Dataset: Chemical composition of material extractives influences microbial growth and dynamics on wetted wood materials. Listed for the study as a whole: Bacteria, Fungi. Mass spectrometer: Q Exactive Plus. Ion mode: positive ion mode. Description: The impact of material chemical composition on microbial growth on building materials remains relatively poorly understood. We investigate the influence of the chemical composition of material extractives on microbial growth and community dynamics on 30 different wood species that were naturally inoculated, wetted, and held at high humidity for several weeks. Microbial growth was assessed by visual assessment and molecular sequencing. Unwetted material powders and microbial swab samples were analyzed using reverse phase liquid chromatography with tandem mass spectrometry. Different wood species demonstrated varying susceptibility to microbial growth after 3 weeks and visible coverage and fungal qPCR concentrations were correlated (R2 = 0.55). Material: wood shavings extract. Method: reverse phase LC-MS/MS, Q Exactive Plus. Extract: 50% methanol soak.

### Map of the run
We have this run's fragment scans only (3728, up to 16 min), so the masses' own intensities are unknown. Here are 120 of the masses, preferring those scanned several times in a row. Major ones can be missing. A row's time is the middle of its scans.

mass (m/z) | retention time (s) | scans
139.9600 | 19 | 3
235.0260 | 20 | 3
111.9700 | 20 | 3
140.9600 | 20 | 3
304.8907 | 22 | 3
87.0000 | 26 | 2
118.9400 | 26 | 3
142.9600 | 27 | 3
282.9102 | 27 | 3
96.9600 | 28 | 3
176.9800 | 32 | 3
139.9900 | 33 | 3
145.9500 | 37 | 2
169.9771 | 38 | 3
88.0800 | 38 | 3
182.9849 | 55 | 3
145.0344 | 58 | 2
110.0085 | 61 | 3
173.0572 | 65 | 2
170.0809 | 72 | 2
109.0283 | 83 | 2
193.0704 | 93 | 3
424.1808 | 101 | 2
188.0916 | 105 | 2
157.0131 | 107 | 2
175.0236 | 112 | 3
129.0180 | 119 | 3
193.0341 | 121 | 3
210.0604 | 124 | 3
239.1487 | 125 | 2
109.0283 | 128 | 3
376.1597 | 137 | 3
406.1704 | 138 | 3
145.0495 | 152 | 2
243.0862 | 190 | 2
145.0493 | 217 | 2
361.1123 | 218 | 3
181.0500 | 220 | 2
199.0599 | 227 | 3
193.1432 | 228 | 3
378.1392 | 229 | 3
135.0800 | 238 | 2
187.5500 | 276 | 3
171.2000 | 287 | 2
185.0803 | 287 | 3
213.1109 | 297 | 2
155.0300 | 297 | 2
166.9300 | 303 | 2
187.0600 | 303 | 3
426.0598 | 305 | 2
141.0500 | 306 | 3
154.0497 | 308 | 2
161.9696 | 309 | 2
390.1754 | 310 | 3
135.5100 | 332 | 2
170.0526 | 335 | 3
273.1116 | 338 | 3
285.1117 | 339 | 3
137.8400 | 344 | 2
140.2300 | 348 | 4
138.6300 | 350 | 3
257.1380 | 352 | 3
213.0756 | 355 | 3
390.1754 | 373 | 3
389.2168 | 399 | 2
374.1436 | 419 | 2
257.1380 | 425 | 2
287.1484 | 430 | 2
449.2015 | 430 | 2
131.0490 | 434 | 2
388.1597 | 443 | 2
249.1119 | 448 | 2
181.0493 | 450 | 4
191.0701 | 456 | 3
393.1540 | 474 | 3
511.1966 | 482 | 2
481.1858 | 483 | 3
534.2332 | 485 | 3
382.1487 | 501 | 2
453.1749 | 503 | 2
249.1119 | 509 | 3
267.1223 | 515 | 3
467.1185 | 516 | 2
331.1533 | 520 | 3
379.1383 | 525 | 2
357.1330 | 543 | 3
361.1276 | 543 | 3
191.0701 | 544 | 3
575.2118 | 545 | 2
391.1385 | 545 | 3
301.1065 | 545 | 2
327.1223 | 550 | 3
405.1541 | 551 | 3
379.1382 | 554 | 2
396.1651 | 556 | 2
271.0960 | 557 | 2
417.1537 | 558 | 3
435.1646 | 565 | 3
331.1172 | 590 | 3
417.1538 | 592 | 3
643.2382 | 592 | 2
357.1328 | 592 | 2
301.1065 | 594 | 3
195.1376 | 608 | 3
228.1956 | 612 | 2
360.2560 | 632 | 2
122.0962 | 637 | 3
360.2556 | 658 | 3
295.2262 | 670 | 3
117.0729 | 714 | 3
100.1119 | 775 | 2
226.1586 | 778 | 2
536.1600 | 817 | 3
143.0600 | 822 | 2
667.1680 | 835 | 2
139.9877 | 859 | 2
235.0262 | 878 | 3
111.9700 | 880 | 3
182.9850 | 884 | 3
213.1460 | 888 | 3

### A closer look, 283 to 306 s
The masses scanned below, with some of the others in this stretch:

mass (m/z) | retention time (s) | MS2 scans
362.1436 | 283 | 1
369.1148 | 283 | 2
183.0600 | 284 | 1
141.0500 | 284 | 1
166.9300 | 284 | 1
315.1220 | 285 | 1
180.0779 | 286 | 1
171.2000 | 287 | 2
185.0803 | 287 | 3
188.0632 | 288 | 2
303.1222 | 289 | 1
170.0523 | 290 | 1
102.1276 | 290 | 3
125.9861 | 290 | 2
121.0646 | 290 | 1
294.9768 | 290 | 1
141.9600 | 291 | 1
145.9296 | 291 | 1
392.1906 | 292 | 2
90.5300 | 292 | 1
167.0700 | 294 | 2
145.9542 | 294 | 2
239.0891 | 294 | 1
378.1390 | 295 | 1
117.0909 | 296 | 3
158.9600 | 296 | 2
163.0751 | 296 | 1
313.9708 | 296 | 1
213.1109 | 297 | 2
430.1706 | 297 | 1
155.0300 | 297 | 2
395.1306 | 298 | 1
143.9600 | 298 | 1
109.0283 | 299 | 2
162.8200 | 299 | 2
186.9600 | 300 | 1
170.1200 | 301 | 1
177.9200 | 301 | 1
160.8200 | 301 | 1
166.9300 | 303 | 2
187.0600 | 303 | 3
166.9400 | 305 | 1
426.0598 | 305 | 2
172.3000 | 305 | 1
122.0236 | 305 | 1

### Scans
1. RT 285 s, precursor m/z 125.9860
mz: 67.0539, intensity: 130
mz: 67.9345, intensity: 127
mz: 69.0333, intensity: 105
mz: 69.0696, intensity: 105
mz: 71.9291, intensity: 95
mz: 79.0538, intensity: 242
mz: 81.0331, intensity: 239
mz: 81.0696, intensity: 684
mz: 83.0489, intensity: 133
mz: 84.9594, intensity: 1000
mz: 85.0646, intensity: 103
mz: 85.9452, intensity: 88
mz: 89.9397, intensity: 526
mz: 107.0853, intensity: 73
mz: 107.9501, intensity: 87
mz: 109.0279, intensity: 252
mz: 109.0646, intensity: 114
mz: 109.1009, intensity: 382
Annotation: Unassigned.

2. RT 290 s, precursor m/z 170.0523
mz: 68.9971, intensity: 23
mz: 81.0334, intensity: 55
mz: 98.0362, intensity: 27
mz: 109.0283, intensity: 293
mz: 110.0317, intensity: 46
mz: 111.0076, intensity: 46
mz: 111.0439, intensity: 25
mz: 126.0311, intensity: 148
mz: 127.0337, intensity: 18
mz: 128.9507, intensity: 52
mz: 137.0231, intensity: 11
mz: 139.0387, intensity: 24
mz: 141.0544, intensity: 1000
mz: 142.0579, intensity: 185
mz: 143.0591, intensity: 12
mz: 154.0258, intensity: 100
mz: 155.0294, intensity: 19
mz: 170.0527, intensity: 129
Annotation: Likely formula C8H8O4 ([M+H]+, ion C8H9O4+). The selected precursor is its M+1 isotope peak.

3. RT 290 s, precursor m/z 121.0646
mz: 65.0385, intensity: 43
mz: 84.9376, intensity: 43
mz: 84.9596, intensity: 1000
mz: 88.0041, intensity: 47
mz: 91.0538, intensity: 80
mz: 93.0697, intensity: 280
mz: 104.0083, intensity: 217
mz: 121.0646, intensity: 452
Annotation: The ion is C8H9O+. This scan alone may not settle the call. Much of the strong signal is not assigned to this ion.

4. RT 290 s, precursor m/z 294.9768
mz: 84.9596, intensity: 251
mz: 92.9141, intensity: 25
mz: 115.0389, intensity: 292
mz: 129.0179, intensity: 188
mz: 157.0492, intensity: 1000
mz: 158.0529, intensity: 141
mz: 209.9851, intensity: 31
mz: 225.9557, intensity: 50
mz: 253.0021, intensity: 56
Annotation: Tentative formulas, best first: C10H9Cl2O6+, score 0.40; C10H9KO6P+, score 0.11.

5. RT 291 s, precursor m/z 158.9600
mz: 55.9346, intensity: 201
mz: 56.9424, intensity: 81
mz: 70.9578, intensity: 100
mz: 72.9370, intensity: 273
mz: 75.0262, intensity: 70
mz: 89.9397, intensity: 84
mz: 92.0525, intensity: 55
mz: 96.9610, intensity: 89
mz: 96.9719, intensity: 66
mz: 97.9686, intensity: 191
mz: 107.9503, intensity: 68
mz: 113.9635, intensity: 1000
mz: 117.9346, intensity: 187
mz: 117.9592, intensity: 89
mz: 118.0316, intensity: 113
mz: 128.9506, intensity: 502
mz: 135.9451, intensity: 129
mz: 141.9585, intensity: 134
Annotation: Likely inorganic or metal-containing ion.

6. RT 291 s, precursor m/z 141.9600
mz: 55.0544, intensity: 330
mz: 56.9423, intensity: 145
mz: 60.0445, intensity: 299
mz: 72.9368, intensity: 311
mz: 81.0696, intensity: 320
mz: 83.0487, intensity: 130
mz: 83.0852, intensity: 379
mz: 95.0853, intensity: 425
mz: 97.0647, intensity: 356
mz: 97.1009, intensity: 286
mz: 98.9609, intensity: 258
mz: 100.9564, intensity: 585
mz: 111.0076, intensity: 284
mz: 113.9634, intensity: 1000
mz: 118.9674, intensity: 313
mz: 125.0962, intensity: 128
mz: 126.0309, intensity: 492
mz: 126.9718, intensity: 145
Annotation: Not annotated.

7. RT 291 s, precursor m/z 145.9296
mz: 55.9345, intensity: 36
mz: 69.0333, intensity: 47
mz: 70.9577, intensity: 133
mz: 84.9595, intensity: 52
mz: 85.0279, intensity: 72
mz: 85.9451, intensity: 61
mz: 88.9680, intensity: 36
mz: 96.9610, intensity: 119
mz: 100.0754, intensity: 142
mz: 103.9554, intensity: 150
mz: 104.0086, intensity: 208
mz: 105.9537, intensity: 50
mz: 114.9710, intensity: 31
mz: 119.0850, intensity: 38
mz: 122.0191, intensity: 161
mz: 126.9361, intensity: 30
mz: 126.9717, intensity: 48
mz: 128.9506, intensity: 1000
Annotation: Probably not a sample metabolite as such: iron adduct ion, FeC2H2O4+.

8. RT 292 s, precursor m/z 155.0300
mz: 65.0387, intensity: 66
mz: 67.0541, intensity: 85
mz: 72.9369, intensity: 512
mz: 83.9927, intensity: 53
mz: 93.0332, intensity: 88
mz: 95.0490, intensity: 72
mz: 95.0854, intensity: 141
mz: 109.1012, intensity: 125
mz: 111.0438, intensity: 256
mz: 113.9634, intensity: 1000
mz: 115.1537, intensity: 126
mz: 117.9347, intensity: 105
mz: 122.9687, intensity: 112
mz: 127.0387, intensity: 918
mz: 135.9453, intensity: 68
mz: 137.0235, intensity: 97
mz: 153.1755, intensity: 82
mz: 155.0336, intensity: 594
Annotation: Unassigned.

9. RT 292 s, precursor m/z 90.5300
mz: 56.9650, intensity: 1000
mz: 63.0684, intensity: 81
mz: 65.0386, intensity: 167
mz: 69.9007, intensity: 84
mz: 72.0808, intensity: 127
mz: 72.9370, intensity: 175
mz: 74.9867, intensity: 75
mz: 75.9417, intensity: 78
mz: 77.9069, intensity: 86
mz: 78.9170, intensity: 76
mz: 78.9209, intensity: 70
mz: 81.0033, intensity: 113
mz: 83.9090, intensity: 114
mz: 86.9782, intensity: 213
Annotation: Not annotated.

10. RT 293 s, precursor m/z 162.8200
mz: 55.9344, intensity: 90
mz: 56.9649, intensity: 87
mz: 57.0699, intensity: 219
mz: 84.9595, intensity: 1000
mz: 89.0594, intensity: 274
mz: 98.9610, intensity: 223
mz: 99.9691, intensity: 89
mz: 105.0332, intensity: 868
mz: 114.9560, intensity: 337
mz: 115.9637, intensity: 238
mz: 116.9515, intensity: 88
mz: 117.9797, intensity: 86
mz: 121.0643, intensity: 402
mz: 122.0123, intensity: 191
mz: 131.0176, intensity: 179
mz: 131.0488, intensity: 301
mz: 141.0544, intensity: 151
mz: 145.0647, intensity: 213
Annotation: Not annotated.

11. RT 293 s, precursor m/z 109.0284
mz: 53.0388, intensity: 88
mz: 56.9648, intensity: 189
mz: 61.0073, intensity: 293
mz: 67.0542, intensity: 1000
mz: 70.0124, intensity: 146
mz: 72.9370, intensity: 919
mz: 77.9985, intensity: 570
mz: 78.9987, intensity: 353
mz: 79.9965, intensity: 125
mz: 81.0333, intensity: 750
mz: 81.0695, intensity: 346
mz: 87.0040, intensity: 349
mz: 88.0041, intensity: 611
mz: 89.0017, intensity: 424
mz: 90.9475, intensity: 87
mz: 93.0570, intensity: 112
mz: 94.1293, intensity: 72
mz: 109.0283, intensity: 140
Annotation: The ion is C6H5O2+. Much of the strong signal is not assigned to this ion.

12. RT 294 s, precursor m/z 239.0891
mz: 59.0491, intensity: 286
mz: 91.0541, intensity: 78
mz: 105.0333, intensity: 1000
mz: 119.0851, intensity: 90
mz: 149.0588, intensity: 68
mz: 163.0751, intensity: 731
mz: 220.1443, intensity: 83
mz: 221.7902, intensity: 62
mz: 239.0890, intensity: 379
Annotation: Tentatively Lactone G (AA-DEG), O=C1CCCCC(=O)OCCOCCO1 (C10H16O5, [M+Na]+). Another ion of the same compound would help confirm this.
Assigned peaks: 59.0491: C3H7O+; 91.0541: C7H7+; 105.0333: C7H5O+; 119.0851: C9H11+; 149.0588: C9H9O2+; 163.0751: C10H11O2+; 239.0890: precursor

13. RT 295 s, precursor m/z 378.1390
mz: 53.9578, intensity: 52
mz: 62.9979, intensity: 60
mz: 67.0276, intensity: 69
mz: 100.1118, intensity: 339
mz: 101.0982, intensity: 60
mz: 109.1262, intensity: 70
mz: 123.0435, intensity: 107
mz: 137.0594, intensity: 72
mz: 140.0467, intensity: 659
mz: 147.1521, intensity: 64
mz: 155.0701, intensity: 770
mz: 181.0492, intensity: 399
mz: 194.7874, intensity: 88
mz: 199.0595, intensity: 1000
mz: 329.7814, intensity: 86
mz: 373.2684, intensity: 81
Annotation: The ion is C15H24NO10+.
Assigned peaks: 123.0435: C7H7O2+; 137.0594: C8H9O2+; 140.0467: C7H8O3+•; 155.0701: C8H11O3+; 181.0492: C9H9O4+; 199.0595: C9H11O5+

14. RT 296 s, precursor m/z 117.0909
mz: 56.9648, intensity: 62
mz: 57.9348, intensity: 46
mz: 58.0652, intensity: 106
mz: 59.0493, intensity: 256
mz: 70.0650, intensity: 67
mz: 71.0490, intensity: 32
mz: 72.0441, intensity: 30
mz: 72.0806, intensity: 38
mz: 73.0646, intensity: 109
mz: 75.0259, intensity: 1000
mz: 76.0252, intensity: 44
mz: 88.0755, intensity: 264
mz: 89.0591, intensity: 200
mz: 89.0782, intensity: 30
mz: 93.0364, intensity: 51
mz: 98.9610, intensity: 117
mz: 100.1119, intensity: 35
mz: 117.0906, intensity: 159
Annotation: Ion formula probably C6H13O2+. Much of the strong signal is not assigned to this ion.

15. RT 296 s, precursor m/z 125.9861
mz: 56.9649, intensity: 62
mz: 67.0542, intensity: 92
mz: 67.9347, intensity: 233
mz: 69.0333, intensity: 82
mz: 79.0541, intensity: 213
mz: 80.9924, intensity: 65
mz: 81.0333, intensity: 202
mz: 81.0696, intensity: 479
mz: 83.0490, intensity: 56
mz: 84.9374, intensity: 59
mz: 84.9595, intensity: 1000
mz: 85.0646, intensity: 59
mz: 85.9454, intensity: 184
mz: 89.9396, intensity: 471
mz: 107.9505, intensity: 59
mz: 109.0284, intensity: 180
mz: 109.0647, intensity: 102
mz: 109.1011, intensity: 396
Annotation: Not annotated.

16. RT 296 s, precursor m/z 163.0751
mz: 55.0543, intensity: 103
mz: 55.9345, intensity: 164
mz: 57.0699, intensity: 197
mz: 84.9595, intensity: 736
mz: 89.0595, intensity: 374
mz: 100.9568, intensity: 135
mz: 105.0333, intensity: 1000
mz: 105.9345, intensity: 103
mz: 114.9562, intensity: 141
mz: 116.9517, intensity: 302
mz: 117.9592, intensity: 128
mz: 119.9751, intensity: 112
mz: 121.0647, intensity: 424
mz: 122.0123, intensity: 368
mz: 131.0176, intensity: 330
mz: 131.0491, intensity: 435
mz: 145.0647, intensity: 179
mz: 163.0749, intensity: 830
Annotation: Likely formula C10H10O2 ([M+H]+, ion C10H11O2+).

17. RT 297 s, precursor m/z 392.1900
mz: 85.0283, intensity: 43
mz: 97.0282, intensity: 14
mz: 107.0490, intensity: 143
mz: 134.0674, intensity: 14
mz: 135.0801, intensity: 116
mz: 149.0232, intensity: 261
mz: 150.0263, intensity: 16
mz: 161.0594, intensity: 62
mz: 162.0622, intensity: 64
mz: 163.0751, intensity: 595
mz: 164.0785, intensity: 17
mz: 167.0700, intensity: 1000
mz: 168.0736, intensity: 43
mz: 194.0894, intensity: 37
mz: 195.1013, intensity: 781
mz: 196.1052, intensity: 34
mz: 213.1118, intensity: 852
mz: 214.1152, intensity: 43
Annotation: Tentatively Dihydrosyringin, COc1cc(CCCO)cc(OC)c1OC1OC(CO)C(O)C(O)C1O or a related isomer (C17H26O9, [M+NH4]+). Class: Organooxygen compounds.
Assigned peaks: 85.0283: C4H5O2+; 107.0490: C7H7O+; 135.0801: C9H11O+; 149.0232: C8H5O3+; 161.0594: C10H9O2+; 163.0751: C10H11O2+; 167.0700: C9H11O3+; 195.1013: C11H15O3+; 213.1118: C11H17O4+

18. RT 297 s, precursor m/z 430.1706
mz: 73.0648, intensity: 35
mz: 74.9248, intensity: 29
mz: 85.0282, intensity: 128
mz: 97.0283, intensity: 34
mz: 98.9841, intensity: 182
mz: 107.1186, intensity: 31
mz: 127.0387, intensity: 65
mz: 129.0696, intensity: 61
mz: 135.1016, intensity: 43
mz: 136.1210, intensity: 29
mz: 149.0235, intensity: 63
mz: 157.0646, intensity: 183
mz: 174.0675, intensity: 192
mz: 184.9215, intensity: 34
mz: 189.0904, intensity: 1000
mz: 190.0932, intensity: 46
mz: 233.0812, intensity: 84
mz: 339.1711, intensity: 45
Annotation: Low-mass fragments fit 129.0696 C10H9+, 85.0282 C4H5O2+.

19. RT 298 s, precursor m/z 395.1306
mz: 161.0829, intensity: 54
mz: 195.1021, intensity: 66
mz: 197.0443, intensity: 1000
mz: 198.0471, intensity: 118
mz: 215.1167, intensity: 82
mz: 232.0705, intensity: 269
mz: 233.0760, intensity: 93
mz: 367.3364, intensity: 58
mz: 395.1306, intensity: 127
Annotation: Ion formula probably C17H24NaO9+.
Assigned peaks: 195.1021: C11H15O3+; 197.0443: C9H9O5+; 232.0705: C11H13NaO4+•; 395.1306: precursor
Candidates for C17H24O9 [M+Na]+, with the chance of each: Syringin, COc1cc(C=CCO)cc(OC)c1OC1OC(CO)C(O)C(O)C1O (21%); none of these (79%)

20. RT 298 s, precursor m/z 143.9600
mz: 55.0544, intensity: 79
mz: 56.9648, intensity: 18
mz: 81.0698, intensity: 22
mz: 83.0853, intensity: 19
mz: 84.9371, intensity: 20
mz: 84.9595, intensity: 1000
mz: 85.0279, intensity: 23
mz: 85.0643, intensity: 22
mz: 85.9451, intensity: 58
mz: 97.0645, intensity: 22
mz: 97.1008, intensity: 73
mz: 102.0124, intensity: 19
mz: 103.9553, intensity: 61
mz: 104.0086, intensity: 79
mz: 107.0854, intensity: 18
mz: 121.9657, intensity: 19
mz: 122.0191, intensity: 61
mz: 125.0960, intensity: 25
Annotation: Unassigned.

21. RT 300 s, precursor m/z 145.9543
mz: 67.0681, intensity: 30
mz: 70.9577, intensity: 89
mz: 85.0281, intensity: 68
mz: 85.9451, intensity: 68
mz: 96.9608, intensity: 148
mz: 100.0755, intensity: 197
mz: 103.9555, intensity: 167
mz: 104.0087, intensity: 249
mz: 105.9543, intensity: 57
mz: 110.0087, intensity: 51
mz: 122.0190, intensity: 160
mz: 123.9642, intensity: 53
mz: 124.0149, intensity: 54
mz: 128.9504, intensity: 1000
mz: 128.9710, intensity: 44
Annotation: Likely inorganic or metal-containing ion.

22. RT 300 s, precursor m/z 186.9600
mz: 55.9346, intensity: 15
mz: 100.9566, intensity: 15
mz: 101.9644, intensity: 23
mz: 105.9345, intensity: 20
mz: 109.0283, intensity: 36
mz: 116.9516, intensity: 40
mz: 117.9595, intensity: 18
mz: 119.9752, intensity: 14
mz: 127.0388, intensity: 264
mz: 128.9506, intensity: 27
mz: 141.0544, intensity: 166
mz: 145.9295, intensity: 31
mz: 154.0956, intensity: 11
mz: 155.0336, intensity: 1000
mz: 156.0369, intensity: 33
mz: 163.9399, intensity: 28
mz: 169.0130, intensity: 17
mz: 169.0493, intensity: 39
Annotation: Likely inorganic or metal-containing ion.

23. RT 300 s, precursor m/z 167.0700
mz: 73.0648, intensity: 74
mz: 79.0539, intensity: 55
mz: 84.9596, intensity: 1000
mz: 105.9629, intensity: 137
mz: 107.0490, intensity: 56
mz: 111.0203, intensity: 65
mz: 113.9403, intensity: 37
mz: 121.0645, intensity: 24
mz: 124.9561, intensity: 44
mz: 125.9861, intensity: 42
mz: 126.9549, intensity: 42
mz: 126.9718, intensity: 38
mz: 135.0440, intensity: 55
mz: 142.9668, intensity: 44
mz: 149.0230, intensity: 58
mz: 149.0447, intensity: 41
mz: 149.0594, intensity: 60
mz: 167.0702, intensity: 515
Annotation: The ion is C9H11O3+. May be an in-source fragment. Much of the strong signal is not assigned to this ion.

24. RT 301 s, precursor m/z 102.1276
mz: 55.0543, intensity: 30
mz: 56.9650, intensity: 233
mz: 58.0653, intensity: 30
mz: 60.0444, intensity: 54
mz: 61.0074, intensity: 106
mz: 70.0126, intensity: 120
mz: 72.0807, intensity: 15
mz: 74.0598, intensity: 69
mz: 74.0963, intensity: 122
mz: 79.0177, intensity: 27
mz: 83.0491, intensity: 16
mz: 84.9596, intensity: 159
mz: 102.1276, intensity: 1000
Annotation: The ion is C6H16N+.

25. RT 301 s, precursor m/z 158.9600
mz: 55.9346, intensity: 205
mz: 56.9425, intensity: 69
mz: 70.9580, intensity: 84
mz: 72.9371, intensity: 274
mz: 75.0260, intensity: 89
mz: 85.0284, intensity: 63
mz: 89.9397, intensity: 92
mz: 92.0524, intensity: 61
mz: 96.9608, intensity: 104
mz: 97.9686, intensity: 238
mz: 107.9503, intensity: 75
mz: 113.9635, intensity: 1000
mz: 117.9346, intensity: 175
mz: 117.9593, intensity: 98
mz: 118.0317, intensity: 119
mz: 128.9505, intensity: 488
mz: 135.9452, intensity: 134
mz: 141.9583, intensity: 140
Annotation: Likely inorganic or metal-containing ion.

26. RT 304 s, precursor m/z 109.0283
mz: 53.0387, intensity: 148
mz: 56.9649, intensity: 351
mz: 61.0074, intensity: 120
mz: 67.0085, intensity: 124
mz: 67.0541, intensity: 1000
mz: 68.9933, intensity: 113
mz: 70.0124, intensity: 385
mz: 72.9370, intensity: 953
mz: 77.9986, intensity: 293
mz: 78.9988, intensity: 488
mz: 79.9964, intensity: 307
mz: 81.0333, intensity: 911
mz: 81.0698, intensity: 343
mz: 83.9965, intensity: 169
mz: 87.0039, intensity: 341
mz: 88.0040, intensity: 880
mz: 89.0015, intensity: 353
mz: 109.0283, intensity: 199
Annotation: The ion is C6H5O2+. Much of the strong signal is not assigned to this ion.

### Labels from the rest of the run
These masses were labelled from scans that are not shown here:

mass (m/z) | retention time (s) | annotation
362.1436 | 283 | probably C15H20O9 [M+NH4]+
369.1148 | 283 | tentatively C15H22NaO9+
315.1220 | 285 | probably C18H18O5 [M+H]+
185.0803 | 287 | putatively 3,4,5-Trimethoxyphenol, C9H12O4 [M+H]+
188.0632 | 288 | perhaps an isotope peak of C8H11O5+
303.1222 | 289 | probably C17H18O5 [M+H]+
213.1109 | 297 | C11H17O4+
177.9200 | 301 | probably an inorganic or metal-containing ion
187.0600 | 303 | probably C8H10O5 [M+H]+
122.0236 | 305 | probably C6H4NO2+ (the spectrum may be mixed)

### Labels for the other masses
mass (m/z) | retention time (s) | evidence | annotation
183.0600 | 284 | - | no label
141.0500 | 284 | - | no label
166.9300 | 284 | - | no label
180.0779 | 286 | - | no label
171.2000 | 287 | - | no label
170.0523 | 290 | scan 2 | perhaps an isotope peak of C8H9O4+
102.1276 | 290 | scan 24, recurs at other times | probably C6H16N+ (perhaps background, or a peak's tail)
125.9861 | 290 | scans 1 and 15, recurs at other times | no label (perhaps background, or a peak's tail)
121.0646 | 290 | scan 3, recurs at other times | probably C8H9O+ (the spectrum may be mixed) (perhaps background, or a peak's tail)
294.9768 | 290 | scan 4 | no label
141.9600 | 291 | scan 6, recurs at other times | no label (perhaps background, or a peak's tail)
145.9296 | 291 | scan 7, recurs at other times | probably an iron adduct ion (perhaps background, or a peak's tail)
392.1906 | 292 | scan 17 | tentatively Dihydrosyringin or an isomer, C17H26O9 [M+NH4]+
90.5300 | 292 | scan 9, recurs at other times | no label (perhaps background, or a peak's tail)
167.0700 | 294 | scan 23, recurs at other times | probably C9H11O3+ (the spectrum may be mixed) (perhaps background, or a peak's tail)
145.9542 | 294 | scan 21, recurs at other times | probably an inorganic or metal-containing ion (perhaps background, or a peak's tail)
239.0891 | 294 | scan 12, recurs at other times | tentatively Lactone G (AA-DEG), C10H16O5 [M+Na]+, usually a lab contaminant (perhaps background, or a peak's tail)
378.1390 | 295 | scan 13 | C15H24NO10+
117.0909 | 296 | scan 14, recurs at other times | tentatively C6H13O2+ (the spectrum may be mixed) (perhaps background, or a peak's tail)
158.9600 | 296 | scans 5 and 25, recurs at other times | probably an inorganic or metal-containing ion (perhaps background, or a peak's tail)
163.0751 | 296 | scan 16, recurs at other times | probably C10H10O2 [M+H]+ (perhaps background, or a peak's tail)
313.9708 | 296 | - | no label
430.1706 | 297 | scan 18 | no label
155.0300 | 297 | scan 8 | no label
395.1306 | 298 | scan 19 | tentatively C17H24NaO9+
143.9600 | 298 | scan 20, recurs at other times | no label (perhaps background, or a peak's tail)
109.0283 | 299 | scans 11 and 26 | probably C6H5O2+ (the spectrum may be mixed)
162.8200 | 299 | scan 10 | no label
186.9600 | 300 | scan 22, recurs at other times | probably an inorganic or metal-containing ion (perhaps background, or a peak's tail)
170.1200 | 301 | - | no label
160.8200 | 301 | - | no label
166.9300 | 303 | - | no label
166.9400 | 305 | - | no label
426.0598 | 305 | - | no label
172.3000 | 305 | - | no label